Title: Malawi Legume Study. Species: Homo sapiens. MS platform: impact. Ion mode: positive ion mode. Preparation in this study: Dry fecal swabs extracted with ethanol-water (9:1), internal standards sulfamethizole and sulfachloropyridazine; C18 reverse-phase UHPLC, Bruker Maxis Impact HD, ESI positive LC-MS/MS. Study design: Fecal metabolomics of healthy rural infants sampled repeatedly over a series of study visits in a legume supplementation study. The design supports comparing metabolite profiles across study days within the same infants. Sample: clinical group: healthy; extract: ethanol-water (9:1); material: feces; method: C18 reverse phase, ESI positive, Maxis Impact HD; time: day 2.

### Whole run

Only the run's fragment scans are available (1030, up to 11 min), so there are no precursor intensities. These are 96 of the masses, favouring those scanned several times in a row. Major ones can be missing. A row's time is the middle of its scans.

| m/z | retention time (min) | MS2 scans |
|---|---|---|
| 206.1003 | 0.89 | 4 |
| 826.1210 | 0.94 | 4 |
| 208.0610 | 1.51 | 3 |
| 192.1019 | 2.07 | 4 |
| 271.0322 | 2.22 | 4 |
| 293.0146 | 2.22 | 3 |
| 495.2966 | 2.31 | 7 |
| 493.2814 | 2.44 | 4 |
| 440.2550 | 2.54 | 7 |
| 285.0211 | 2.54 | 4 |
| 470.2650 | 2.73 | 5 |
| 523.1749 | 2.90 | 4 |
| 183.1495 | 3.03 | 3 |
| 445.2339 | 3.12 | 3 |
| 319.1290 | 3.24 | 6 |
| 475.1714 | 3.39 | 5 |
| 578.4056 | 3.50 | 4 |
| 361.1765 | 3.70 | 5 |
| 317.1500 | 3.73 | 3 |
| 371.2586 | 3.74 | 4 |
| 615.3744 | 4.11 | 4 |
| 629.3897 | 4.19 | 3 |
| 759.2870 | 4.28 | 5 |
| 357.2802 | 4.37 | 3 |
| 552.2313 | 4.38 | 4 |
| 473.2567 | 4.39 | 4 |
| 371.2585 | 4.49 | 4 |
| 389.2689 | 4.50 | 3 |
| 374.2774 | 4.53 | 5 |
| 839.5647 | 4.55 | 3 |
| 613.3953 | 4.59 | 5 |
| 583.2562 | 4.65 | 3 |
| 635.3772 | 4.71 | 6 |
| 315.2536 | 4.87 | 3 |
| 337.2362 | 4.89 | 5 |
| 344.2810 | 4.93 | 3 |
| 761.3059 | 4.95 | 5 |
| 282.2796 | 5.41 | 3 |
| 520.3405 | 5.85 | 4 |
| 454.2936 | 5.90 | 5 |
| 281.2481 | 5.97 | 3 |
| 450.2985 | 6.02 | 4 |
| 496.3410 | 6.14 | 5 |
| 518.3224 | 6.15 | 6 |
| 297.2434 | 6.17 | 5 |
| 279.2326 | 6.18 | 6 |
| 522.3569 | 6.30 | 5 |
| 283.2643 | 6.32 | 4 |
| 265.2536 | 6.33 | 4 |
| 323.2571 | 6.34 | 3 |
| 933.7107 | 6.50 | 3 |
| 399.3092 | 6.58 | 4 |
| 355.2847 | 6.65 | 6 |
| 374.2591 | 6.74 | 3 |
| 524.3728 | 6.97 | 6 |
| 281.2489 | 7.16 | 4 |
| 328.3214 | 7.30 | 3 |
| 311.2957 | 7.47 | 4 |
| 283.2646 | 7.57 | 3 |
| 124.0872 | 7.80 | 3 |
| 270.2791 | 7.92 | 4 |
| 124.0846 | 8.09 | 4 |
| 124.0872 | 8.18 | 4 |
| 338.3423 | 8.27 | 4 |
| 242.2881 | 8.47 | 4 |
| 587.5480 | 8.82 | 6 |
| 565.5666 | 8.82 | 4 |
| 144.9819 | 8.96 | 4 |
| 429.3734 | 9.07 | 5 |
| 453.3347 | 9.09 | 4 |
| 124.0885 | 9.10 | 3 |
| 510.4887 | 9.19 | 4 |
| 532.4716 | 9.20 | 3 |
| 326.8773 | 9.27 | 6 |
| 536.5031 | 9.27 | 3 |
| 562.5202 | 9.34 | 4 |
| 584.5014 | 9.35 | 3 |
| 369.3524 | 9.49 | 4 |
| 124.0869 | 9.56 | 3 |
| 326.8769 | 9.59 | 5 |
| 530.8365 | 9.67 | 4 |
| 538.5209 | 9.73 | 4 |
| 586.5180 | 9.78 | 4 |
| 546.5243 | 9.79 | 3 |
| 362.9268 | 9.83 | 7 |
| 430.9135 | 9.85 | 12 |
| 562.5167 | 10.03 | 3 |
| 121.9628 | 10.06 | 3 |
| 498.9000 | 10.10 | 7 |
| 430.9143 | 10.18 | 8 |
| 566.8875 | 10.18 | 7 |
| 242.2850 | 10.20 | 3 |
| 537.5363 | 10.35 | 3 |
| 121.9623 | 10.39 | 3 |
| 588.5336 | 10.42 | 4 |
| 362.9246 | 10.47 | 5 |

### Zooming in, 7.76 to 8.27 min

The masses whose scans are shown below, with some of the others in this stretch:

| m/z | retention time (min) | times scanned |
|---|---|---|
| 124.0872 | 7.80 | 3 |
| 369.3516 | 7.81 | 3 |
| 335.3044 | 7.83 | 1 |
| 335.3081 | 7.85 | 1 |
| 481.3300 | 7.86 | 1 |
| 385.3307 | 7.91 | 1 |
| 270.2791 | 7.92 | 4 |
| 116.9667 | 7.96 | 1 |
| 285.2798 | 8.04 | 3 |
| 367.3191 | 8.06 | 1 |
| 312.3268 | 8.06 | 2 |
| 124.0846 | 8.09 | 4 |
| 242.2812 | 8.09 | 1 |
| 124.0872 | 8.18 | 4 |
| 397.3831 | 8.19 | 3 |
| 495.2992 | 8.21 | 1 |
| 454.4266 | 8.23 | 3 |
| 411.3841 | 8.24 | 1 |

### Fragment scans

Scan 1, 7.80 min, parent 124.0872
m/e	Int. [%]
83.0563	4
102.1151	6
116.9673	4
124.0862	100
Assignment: Composition C6H10N3+; not identified further. A better scan would help confirm this.

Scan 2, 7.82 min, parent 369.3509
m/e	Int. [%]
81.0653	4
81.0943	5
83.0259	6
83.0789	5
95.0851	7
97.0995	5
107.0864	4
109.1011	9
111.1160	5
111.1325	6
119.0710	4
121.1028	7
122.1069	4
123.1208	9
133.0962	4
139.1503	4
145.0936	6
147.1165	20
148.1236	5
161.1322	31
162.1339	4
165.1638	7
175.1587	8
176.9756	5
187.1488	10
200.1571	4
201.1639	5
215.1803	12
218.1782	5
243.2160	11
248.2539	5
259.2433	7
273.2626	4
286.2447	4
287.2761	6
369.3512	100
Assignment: Composition C27H45+; not identified further.

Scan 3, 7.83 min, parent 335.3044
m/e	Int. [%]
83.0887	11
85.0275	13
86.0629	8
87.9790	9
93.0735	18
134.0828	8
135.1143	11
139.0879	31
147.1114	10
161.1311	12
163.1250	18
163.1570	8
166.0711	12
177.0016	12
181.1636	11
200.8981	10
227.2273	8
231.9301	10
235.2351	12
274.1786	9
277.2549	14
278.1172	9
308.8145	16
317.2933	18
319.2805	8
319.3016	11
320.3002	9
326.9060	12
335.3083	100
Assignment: Mass differences fit H2O to 317.2933. Ion formula probably C21H39N2O+. A better scan would help confirm this.

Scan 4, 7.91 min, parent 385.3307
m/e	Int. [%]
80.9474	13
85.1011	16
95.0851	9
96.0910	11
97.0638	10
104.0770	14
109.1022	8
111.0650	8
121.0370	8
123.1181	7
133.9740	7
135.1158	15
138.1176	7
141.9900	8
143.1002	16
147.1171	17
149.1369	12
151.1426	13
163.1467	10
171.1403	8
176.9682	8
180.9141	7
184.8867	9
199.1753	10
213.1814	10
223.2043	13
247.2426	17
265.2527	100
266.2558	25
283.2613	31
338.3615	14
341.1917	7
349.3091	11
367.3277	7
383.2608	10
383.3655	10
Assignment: Mass differences fit 2 H2O to 349.3091. Ion formula probably C23H45O4+.

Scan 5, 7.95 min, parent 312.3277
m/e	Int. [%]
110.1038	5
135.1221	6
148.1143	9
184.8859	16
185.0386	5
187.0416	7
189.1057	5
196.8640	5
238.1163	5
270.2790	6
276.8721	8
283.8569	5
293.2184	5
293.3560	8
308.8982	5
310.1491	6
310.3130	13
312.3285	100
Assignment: Mass differences fit C3H6 to 270.2790. Ion formula probably C20H42NO+. A better scan would help confirm this.

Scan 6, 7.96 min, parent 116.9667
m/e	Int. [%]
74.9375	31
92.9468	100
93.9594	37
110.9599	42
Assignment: Reads as inorganic or metal-containing ion. A better scan would help confirm this.

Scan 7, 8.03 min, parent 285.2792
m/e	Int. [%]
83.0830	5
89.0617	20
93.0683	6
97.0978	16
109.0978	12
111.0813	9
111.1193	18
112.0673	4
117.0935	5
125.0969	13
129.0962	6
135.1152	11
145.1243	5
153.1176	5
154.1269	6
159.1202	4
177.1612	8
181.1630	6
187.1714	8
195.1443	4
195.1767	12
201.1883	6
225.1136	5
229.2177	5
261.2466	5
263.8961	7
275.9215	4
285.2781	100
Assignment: Mass differences fit C4H8 to 229.2177. Ion C18H37O2+, likely [M+H]+ of C18H36O2; structure open.

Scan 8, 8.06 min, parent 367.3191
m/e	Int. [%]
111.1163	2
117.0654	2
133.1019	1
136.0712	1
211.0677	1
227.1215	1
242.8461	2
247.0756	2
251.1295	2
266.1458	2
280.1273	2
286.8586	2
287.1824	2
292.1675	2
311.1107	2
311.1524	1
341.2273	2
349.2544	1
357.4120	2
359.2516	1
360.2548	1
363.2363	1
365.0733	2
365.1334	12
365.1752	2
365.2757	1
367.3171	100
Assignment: By mass alone: 133.1019 C10H13+, 111.1163 C8H15+.

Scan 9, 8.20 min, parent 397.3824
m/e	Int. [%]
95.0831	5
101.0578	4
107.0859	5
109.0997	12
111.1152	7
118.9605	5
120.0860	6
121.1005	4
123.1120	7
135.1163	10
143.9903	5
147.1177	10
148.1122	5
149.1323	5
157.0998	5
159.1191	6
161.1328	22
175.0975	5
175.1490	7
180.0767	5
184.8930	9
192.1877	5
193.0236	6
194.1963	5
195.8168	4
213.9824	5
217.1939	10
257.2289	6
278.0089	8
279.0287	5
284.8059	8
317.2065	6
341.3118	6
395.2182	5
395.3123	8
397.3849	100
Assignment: Ion formula probably C29H49+.

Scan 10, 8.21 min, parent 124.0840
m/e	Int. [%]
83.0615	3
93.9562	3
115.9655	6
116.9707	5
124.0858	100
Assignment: Ion formula probably C4H11N3Na+. A better scan would help confirm this.

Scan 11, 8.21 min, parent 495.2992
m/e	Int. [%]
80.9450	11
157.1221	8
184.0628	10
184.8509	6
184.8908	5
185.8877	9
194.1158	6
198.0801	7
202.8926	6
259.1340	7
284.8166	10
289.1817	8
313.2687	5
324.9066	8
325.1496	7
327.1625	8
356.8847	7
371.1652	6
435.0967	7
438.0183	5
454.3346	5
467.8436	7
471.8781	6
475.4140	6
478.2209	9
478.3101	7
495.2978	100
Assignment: Ion formula probably C29H45NaO3P+. Another ion of the same compound would help confirm this.

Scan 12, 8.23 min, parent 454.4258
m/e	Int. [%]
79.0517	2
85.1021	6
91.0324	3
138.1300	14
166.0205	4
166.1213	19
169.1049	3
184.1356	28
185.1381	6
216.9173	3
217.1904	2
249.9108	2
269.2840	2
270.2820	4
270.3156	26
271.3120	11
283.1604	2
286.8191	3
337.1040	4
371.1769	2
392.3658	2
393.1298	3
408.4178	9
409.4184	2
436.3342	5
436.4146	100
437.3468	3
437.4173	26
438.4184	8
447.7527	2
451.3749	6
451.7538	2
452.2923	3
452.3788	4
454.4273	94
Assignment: Mass differences fit H2O to 436.4146. Composition C28H56NO3+; not identified further. A better scan would help confirm this.

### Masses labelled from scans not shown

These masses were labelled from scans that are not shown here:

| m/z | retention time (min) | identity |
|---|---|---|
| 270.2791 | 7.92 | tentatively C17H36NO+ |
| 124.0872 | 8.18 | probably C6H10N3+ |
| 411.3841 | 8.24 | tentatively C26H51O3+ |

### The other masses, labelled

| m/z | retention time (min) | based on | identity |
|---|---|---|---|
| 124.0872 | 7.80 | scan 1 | probably C6H10N3+ |
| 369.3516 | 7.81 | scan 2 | probably C27H45+ |
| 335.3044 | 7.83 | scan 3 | tentatively C21H39N2O+ |
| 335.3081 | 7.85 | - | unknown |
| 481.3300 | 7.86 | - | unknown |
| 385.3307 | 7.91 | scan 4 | tentatively C23H45O4+ |
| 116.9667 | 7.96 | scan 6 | probably an inorganic or metal-containing ion |
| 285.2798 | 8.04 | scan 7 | probably C18H36O2 [M+H]+ |
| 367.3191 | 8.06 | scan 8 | unknown |
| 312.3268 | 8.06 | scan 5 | tentatively C20H42NO+ |
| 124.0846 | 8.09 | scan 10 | tentatively C4H11N3Na+ |
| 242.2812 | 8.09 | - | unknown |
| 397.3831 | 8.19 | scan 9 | tentatively C29H49+ |
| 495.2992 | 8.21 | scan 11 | tentatively C29H45NaO3P+ |
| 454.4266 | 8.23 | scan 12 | probably C28H56NO3+ |